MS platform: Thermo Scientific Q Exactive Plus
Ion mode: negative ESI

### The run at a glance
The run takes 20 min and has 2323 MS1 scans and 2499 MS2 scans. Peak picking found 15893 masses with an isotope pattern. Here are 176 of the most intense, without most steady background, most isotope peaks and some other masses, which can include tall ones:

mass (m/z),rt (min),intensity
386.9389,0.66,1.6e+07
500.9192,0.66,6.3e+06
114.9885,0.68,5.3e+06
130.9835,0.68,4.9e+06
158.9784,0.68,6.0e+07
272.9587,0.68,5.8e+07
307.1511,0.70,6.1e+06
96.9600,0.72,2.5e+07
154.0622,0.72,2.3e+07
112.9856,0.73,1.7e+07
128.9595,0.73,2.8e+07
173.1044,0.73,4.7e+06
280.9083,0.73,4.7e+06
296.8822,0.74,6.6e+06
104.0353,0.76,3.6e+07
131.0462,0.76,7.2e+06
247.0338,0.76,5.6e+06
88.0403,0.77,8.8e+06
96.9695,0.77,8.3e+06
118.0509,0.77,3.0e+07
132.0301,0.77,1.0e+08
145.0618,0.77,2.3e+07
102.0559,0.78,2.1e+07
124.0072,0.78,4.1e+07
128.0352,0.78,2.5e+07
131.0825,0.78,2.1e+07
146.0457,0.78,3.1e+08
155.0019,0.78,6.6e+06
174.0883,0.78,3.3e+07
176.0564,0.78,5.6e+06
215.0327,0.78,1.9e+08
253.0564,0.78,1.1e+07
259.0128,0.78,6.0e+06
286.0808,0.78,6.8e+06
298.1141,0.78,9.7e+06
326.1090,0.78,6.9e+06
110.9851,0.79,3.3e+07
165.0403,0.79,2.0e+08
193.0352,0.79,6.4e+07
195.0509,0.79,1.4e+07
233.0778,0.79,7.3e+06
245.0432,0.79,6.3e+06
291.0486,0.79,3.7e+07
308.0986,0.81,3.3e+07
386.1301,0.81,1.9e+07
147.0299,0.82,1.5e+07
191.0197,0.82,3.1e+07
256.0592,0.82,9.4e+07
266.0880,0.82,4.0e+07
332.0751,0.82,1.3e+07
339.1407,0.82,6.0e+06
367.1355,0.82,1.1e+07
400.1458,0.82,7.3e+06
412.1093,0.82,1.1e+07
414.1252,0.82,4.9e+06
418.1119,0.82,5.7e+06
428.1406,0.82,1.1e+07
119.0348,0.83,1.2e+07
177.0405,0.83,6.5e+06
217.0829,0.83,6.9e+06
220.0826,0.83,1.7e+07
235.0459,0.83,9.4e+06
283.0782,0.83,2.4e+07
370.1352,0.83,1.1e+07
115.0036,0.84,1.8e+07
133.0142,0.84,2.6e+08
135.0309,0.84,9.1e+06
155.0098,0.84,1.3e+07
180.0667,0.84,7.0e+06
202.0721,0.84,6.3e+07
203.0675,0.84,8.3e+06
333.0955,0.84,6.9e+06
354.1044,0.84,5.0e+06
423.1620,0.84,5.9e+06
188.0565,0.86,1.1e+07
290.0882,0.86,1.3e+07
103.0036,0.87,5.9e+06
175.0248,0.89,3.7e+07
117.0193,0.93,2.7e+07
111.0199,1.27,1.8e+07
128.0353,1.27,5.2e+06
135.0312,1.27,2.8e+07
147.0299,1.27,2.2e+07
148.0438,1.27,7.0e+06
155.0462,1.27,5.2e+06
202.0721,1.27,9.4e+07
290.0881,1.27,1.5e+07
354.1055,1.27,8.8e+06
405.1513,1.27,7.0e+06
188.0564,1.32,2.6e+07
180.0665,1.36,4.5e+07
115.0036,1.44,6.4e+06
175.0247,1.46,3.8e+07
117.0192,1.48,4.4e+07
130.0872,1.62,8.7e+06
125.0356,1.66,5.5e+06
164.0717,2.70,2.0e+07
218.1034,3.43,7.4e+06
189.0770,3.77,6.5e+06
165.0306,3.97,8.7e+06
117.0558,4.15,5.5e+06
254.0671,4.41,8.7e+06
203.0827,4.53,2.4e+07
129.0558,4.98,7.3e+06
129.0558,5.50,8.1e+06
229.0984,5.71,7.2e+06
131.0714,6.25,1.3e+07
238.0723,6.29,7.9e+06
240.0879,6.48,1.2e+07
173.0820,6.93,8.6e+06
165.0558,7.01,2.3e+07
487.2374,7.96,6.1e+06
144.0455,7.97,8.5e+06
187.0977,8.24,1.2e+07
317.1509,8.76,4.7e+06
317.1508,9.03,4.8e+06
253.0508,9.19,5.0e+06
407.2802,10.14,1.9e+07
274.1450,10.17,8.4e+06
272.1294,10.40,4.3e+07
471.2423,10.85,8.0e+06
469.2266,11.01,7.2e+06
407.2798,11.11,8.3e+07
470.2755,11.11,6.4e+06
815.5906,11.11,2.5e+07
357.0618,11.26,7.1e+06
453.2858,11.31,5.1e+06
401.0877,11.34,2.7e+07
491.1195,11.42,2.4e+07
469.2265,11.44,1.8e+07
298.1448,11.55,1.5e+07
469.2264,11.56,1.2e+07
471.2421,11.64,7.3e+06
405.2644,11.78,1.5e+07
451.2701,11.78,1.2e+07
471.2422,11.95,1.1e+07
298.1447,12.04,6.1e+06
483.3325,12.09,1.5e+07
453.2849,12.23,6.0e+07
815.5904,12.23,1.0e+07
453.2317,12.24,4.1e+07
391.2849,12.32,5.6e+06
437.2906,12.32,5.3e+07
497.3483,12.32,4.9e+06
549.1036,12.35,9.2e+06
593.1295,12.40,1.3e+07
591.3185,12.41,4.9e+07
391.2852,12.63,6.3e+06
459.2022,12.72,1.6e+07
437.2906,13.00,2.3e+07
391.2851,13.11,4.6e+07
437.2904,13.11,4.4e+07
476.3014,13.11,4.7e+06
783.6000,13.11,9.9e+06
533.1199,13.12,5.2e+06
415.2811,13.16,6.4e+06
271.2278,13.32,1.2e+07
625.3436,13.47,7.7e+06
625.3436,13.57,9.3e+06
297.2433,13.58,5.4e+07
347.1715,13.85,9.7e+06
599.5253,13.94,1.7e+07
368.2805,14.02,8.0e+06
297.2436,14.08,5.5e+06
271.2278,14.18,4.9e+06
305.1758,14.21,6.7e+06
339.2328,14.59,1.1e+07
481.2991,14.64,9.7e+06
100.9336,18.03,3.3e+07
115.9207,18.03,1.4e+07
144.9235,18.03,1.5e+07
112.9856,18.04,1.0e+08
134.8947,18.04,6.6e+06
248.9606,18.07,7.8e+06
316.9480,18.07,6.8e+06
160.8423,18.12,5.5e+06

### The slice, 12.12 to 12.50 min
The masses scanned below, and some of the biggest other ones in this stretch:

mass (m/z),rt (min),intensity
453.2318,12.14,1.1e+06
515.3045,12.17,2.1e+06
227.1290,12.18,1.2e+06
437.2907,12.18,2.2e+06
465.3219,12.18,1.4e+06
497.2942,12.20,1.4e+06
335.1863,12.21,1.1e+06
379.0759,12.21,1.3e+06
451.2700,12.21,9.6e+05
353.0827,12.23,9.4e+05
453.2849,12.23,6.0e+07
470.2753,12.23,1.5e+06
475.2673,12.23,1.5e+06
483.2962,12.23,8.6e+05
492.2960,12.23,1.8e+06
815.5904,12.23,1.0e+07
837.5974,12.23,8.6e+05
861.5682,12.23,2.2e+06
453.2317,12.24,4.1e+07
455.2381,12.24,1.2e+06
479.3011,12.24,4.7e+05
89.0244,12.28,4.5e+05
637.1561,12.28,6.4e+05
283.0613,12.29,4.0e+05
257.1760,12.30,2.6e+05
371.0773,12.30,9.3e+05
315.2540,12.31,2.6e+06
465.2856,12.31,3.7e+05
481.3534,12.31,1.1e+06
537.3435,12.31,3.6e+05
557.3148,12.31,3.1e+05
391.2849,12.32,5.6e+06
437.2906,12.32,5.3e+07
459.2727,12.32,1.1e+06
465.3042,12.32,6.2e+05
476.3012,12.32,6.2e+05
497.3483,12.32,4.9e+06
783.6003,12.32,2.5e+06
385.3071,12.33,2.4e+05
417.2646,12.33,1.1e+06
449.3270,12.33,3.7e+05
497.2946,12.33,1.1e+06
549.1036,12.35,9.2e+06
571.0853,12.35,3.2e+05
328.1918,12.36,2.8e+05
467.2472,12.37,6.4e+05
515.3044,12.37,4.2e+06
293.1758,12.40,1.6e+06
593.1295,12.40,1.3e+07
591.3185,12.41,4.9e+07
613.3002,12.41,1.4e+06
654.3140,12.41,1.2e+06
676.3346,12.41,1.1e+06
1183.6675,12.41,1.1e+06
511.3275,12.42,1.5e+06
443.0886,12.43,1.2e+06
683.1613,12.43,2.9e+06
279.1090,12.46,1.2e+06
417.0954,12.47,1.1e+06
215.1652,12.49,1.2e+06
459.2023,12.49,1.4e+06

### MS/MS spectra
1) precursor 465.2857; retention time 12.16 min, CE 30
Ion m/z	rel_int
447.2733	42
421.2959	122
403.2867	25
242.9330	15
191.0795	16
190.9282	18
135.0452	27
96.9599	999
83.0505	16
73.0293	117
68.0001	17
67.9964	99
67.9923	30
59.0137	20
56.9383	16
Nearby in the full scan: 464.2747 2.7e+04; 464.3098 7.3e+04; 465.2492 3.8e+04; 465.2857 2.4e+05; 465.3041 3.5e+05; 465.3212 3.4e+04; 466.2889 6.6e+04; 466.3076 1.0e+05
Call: Ion formula probably C26H41O7-. This ion alone may not settle the call. The spectrum may be mixed.

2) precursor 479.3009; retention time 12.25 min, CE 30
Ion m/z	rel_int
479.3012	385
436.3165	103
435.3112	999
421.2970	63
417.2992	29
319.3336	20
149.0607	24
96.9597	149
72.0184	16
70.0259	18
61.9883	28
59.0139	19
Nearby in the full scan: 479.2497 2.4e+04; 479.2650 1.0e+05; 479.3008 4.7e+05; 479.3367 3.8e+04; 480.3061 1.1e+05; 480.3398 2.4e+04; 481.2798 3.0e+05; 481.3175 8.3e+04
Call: Ion formula probably C27H43O7-. Class: Steroids and steroid derivatives.
Peak formulas, by exact mass: 479.3012 C27H43O7- (precursor); 435.3112 C26H43O5- (CO2 lost); 421.2970 C25H41O5- (C2H2O2 lost)

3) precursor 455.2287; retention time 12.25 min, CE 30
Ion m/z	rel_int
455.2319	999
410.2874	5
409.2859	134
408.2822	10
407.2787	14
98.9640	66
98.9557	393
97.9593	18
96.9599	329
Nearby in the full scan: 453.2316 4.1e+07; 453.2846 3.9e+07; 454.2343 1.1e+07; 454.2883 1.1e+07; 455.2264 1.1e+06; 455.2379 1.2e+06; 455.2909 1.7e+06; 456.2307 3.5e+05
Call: Ion formula probably C24H37O6S-. What was isolated is the M+2 isotope of that ion. The spectrum may be mixed.

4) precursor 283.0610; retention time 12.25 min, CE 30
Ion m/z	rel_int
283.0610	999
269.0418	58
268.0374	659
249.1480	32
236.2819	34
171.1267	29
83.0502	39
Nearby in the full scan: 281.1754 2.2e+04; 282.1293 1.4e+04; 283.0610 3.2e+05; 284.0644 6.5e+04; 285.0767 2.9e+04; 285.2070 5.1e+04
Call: Tentatively Genkwanin, COc1cc(O)c2c(=O)cc(-c3ccc(O)cc3)oc2c1 or a related isomer (C16H12O5, [M-H]-).
Structure candidates for C16H12O5 [M-H]-, most likely first: Genkwanin, COc1cc(O)c2c(=O)cc(-c3ccc(O)cc3)oc2c1 38%; Oroxylin A, COc1c(O)cc2oc(-c3ccccc3)cc(=O)c2c1O 10%; Acacetin, COc1ccc(-c2cc(=O)c3c(O)cc(O)cc3o2)cc1 5%; Prunetin, COc1cc(O)c2c(=O)c(-c3ccc(O)cc3)coc2c1 4%; wogonin, COc1c(O)cc(O)c2c(=O)cc(-c3ccccc3)oc12 4%; none of these 39%
Peak formulas, by exact mass: 283.0610 C16H11O5- (precursor); 268.0374 C15H8O5-•

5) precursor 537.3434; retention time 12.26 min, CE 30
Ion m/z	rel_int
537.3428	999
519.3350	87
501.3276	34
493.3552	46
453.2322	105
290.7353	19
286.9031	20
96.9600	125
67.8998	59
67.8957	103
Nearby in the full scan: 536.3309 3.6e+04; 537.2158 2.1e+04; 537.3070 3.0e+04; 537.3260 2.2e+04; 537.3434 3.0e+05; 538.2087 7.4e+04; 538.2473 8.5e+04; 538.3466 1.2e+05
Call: Ion formula probably C30H49O8-.

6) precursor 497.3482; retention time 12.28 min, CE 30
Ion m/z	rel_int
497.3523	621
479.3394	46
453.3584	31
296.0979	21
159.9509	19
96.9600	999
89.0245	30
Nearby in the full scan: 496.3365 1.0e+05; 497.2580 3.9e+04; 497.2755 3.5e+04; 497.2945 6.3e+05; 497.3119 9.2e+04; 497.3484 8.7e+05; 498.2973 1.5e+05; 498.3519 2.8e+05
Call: Ion formula probably C28H49O7-. A better scan would help confirm this.

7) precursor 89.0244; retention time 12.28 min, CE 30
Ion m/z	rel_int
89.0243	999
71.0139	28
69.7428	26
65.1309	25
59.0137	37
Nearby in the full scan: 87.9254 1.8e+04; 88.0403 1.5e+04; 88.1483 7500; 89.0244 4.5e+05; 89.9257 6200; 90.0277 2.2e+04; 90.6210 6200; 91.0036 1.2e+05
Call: Tentatively Glyceraldehyde, O=CC(O)CO or a related isomer (C3H6O3, [M-H]-).
Peak formulas, by exact mass: 89.0243 C3H5O3- (precursor); 71.0139 C3H3O2- (H2O lost); 59.0137 C2H3O2- (CH2O lost)

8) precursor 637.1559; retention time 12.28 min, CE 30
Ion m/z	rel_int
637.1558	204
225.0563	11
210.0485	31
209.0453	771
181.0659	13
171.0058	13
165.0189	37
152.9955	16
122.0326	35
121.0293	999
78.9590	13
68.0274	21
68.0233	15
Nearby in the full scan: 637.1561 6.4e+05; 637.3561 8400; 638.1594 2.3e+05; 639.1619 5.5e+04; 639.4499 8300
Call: Tentatively O=C(OCCO)c1ccc(C(=O)OCCOC(=O)c2ccc(C(=O)OCCOC(=O)c3ccc(C(=O)OCCO)cc3)cc2)cc1 (C32H30O14, [M-H]-).
Structure candidates for C32H30O14 [M-H]-, most likely first: O=C(OCCO)c1ccc(C(=O)OCCOC(=O)c2ccc(C(=O)OCCOC(=O)c3ccc(C(=O)OCCO)cc3)cc2)cc1 68%; O=C(OCCO)c1cccc(C(=O)OCCOC(=O)c2ccc(C(=O)OCCOC(=O)c3cccc(C(=O)OCCO)c3)cc2)c1 5%; none of these 27%
Peak formulas, by exact mass: 637.1558 C32H29O14- (precursor); 209.0453 C10H9O5-; 121.0293 C7H5O2-

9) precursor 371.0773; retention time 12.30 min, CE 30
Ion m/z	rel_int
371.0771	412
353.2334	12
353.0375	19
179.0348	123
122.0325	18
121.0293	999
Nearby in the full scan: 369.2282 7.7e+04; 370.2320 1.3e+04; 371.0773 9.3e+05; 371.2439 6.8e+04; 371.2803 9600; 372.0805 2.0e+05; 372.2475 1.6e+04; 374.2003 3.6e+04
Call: C19H15O8-; most likely C19H16O8 as [M-H]-. No structure assigned.
Peak formulas, by exact mass: 371.0771 C19H15O8- (precursor); 179.0348 C9H7O4-; 121.0293 C7H5O2-

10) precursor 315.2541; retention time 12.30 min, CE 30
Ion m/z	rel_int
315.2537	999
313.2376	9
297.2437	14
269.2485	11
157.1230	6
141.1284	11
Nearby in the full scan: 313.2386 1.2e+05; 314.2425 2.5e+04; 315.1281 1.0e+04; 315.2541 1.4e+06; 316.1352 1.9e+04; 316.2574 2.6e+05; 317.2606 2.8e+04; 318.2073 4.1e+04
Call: The ion is C18H35O4-. Class: Fatty Acyls.
Peak formulas, by exact mass: 315.2537 C18H35O4- (precursor); 297.2437 C18H33O3- (H2O lost); 269.2485 C17H33O2- (CH2O2 lost); 157.1230 C9H17O2-; 141.1284 C9H17O-

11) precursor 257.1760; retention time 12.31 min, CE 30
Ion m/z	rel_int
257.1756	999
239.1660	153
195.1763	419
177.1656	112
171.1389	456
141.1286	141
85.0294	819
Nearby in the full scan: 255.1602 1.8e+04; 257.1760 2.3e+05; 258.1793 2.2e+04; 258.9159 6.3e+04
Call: The ion is C14H25O4-.
Peak formulas, by exact mass: 257.1756 C14H25O4- (precursor); 239.1660 C14H23O3- (H2O lost); 177.1656 C13H21- (CH4O4 lost); 171.1389 C10H19O2- (C4H6O2 lost); 141.1286 C9H17O-; 85.0294 C4H5O2-

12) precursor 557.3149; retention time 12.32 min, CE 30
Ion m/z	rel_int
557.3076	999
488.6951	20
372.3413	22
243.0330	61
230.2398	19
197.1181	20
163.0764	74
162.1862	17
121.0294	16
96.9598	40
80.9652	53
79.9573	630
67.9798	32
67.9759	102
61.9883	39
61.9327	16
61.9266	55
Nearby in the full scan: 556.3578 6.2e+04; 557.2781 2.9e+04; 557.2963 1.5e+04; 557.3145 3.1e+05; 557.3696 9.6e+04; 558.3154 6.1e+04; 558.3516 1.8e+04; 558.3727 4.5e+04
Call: Candidate ion formulas, none certain: C29H49O8S- 0.36.

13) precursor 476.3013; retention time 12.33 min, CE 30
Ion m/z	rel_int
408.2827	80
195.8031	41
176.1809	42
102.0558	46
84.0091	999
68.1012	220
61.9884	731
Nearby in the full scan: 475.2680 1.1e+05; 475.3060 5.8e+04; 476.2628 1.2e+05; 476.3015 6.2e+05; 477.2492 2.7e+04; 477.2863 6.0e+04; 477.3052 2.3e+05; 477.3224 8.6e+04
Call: Ion formula probably C27H42NO6-. This ion alone may not settle the call.
Peak formulas, by exact mass: 102.0558 C4H8NO2-; 84.0091 C3H2NO2-

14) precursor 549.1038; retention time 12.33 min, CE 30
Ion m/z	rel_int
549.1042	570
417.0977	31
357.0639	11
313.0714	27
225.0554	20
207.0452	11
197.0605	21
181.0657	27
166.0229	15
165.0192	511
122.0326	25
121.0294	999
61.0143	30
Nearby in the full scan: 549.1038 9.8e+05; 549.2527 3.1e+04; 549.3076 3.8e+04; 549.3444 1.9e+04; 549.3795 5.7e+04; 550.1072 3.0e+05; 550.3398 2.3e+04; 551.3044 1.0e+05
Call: Tentatively O=C(O)c1ccc(C(=O)OCCOC(=O)c2ccc(C(=O)OCCOC(=O)c3ccc(C(=O)O)cc3)cc2)cc1 or a related isomer (C28H22O12, [M-H]-).
Structure candidates for C28H22O12 [M-H]-, most likely first: O=C(O)c1ccc(C(=O)OCCOC(=O)c2ccc(C(=O)OCCOC(=O)c3ccc(C(=O)O)cc3)cc2)cc1 38%; none of these 62%
Peak formulas, by exact mass: 549.1042 C28H21O12- (precursor); 165.0192 C8H5O4-; 121.0294 C7H5O2-

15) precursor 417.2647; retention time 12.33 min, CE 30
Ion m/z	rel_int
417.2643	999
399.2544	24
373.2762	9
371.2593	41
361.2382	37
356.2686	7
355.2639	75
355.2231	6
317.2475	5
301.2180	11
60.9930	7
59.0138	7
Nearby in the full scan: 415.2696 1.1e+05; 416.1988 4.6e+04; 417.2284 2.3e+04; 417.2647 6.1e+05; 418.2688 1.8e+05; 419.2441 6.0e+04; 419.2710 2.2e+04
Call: The ion is C25H37O5-.
Peak formulas, by exact mass: 417.2643 C25H37O5- (precursor); 399.2544 C25H35O4- (H2O lost); 371.2593 C24H35O3- (CH2O2 lost); 361.2382 C22H33O4- (C3H4O lost); 355.2639 C24H35O2- (CH2O3 lost); 317.2475 C21H33O2-; 301.2180 C20H29O2-; 60.9930 CHO3-; 59.0138 C2H3O2-

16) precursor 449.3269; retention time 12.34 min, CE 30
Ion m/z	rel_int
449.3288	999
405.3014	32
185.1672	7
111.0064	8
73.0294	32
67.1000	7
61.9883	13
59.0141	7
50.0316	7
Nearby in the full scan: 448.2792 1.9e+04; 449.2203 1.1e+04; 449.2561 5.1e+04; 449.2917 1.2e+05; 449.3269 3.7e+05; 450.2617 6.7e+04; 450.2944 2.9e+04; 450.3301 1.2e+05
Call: Ion formula probably C27H45O5-. A better scan would help confirm this.
Peak formulas, by exact mass: 449.3288 C27H45O5- (precursor); 405.3014 C25H41O4- (C2H4O lost); 73.0294 C3H5O2-; 59.0141 C2H3O2-

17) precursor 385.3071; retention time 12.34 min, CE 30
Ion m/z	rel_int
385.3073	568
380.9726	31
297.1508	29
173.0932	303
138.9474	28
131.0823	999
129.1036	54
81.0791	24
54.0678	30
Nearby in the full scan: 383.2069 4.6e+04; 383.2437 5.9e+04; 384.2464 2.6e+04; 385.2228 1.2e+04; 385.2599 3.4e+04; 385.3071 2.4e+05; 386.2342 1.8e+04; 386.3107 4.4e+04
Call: Likely 3-hydroxyhexadecanoyl ornithine, CCCCCCCCCCCCCC(O)CC(=O)NC(CCCN)C(=O)O or a close isomer (C21H42N2O4, [M-H]-). Class: Carboxylic acids and derivatives.
Structure candidates for C21H42N2O4 [M-H]-, most likely first: 3-hydroxyhexadecanoyl ornithine, CCCCCCCCCCCCCC(O)CC(=O)NC(CCCN)C(=O)O 50%; none of these 50%
Peak formulas, by exact mass: 385.3073 C21H41N2O4- (precursor); 173.0932 C7H13N2O3-; 131.0823 C5H11N2O2-; 129.1036 C6H13N2O-

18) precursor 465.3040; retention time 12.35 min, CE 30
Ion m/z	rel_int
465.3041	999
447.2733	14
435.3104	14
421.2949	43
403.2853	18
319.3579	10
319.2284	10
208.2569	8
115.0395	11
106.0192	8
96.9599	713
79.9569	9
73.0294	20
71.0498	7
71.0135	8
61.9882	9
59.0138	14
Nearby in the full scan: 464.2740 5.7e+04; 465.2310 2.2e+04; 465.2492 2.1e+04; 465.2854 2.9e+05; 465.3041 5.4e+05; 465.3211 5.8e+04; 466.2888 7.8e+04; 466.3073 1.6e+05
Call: Likely cholesterol sulfate, CC(C)CCCC(C)C1CCC2C3CC=C4CC(OS(=O)(=O)O)CCC4(C)C3CCC12C or a close isomer (C27H46O4S, [M-H]-). Class: Steroids and steroid derivatives.
Structure candidates for C27H46O4S [M-H]-, most likely first: cholesterol sulfate, CC(C)CCCC(C)C1CCC2C3CC=C4CC(OS(=O)(=O)O)CCC4(C)C3CCC12C 41%; CC(CCC(C)(C)C)C1CCC2C3CC=C4CC(OS(=O)(=O)O)CCC4(C)C3CCC12C 4%; CC(C)CCCC(C)C1CC2C3CC=C4CC(OS(=O)(=O)O)CCC4(C)C3CCC2(C)C1 3%; CC(C)CCCC(C)C1CCC2C3CC=C4CCCC(OS(=O)(=O)O)C4(C)C3CCC12C 3%; none of these 49%
Peak formulas, by exact mass: 465.3041 C27H45O4S- (precursor); 96.9599 HO4S-

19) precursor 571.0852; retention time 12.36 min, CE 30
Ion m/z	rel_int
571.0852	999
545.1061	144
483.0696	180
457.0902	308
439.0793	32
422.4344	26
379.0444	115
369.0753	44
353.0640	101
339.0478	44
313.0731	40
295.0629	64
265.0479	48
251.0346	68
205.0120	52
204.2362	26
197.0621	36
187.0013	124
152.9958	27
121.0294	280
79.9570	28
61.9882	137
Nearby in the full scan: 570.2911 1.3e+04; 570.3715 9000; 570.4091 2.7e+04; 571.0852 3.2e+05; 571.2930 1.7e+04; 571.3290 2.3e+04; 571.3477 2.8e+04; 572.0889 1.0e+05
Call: Comes out with scan 14, and together they fit one molecule, C28H22O12, as [M-H]- there and [M+Na-2H]- here. That would make the ion C28H20NaO12-.
Peak formulas, by exact mass: 571.0852 C28H20NaO12- (precursor); 483.0696 C25H16NaO9- (C3H4O3 lost); 457.0902 C24H18NaO8-; 439.0793 C24H16NaO7-; 353.0640 C17H14NaO7-; 339.0478 C16H12NaO7-; 265.0479 C14H10NaO4-; 205.0120 C8H6NaO5-; 121.0294 C7H5O2-

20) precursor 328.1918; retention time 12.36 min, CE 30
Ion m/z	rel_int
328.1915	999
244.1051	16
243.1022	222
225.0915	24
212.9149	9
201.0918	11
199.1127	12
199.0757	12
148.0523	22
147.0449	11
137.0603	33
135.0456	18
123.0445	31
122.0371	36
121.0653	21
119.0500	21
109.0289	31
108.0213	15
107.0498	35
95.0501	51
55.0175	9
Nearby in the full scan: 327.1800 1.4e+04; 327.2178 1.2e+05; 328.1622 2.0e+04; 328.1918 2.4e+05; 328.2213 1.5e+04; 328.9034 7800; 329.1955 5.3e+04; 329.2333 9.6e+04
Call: Ion formula probably C20H26NO3-.
Peak formulas, by exact mass: 328.1915 C20H26NO3- (precursor); 243.1022 C15H15O3- (C5H11N lost); 225.0915 C15H13O2-; 201.0918 C13H13O2-; 199.1127 C14H15O-; 199.0757 C13H11O2-; 148.0523 C9H8O2-•; 147.0449 C9H7O2-; 137.0603 C8H9O2-; 135.0456 C8H7O2-; 123.0445 C7H7O2-; 122.0371 C7H6O2-•; 121.0653 C8H9O-; 119.0500 C8H7O-; 109.0289 C6H5O2-; 107.0498 C7H7O-; 95.0501 C6H7O-

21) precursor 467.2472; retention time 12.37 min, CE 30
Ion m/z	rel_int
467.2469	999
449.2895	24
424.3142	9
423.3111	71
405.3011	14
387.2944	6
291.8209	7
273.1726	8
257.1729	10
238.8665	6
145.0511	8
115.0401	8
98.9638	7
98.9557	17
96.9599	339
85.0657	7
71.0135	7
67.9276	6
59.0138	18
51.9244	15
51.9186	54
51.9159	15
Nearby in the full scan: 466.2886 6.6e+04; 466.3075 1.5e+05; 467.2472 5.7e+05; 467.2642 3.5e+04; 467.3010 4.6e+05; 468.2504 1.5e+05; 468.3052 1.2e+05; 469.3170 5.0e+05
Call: C25H39O6S-; most likely C25H40O6S as [M-H]-. No structure assigned.
Structure candidates for C25H40O6S [M-H]-, most likely first: halisulfate 9, CC1CCC2C(=CCCC2(C)C)C1(C)CCC(CCCC1=CC(=O)OC1)COS(=O)(=O)O 21%; CC1CCC2C(=CCCC2(C)C)C1(C)CCC(CCCC1=CCOC1=O)COS(=O)(=O)O 4%; none of these 75%
Peak formulas, by exact mass: 467.2469 C25H39O6S- (precursor); 96.9599 HO4S-; 59.0138 C2H3O2-

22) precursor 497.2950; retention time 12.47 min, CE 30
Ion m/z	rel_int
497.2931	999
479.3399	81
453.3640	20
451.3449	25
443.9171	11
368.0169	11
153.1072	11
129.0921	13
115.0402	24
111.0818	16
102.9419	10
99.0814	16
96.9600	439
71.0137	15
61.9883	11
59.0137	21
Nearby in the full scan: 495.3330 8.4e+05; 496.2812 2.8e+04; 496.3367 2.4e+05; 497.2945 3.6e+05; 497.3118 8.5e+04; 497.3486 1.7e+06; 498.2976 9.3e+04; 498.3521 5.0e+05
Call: C27H45O6S-; most likely C27H46O6S as [M-H]-. No structure assigned. Class: Steroids and steroid derivatives.
Structure candidates for C27H46O6S [M-H]-, most likely first: CC(C)CCCC(CO)C1CCC2C3CC=C4C(O)C(OS(=O)(=O)O)CCC4(C)C3CCC12C 7%; CC(C)CCCC(COS(=O)(=O)O)C1CCC2C3CC=C4C(O)C(O)CCC4(C)C3CCC12C 7%; CC(C)C(CCC(C)C1CCC2C3C(O)CC4CC(=O)CCC4(C)C3CCC12C)OS(=O)(=O)O (in silico) 3%; none of these 83%
Peak formulas, by exact mass: 497.2931 C27H45O6S- (precursor); 115.0402 C5H7O3-; 96.9600 HO4S-; 59.0137 C2H3O2-

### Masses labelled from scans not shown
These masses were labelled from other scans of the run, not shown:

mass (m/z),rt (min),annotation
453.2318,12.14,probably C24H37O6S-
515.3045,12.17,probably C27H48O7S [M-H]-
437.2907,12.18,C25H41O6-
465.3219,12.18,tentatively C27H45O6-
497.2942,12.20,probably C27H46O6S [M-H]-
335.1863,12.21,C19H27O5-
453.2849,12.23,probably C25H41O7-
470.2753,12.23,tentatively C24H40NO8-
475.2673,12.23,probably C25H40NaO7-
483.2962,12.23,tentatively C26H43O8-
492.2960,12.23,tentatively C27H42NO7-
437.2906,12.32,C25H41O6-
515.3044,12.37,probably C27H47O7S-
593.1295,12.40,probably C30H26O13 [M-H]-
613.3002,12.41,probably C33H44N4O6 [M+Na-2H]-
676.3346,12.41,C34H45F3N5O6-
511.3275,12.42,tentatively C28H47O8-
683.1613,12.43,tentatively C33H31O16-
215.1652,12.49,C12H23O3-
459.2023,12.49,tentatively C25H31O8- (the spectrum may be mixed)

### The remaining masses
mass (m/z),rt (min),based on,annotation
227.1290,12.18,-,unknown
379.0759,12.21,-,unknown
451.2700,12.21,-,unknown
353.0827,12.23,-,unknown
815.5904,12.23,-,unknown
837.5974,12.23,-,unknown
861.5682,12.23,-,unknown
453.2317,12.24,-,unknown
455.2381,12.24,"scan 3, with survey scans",probably an isotope peak of 453.2317
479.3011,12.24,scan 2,tentatively C27H43O7-
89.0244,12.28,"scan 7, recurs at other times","tentatively Glyceraldehyde or an isomer, C3H6O3 [M-H]- (perhaps background, or a peak's tail)"
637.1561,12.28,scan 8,"tentatively O=C(OCCO)c1ccc(C(=O)OCCOC(=O)c2ccc(C(=O)OCCOC(=O)c3ccc(C(=O)OCCO)cc3)cc2)cc1, C32H30O14 [M-H]-, usually a lab contaminant"
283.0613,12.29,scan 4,"tentatively Genkwanin or an isomer, C16H12O5 [M-H]-"
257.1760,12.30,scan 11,C14H25O4-
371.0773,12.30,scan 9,probably C19H16O8 [M-H]-
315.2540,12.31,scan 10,C18H35O4-
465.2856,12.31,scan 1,tentatively C26H41O7- (the spectrum may be mixed)
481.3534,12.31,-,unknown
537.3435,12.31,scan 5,tentatively C30H49O8-
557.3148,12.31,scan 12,unknown
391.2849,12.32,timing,probably [M-H]- of the molecule that gives 437.2906 (C24H40O4)
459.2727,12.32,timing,probably [M-H+HCOONa]- of the molecule that gives 437.2906 (C24H40O4)
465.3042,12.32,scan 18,"likely cholesterol sulfate or an isomer, C27H46O4S [M-H]-"
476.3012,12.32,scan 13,tentatively C27H42NO6-
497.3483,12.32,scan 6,tentatively C28H49O7-
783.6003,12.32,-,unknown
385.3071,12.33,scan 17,"likely 3-hydroxyhexadecanoyl ornithine or an isomer, C21H42N2O4 [M-H]-"
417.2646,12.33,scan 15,C25H37O5-
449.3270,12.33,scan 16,tentatively C27H45O5-
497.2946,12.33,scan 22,probably C27H46O6S [M-H]-
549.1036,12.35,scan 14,"tentatively O=C(O)c1ccc(C(=O)OCCOC(=O)c2ccc(C(=O)OCCOC(=O)c3ccc(C(=O)O)cc3)cc2)cc1 or an isomer, C28H22O12 [M-H]-, usually a lab contaminant"
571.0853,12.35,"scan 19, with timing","probably [M+Na-2H]- of the molecule that gives 549.1036 (C28H22O12), usually a lab contaminant"
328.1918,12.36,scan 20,tentatively C20H26NO3-
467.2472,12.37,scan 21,probably C25H40O6S [M-H]-
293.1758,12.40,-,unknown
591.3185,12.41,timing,probably [M-H]- of the molecule that gives 613.3002 (C33H44N4O6)
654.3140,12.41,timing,probably [M+NO3]- of the molecule that gives 613.3002 (C33H44N4O6)
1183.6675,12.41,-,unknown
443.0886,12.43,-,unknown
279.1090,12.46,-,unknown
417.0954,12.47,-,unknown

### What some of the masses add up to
- At 12.32 min, 3 masses probably come from one molecule, C24H40O4: 437.2906 [M+HCOO]-, 391.2849 [M-H]- and 459.2727 [M-H+HCOONa]-.
- At 12.35 min, 2 masses probably come from one molecule, tentatively O=C(O)c1ccc(C(=O)OCCOC(=O)c2ccc(C(=O)OCCOC(=O)c3ccc(C(=O)O)cc3)cc2)cc1 or an isomer (C28H22O12), usually a lab contaminant: 549.1036 [M-H]- and 571.0853 [M+Na-2H]-.
- At 12.41 min, 3 masses probably come from one molecule, C33H44N4O6: 613.3002 [M+Na-2H]-, 591.3185 [M-H]- and 654.3140 [M+NO3]-.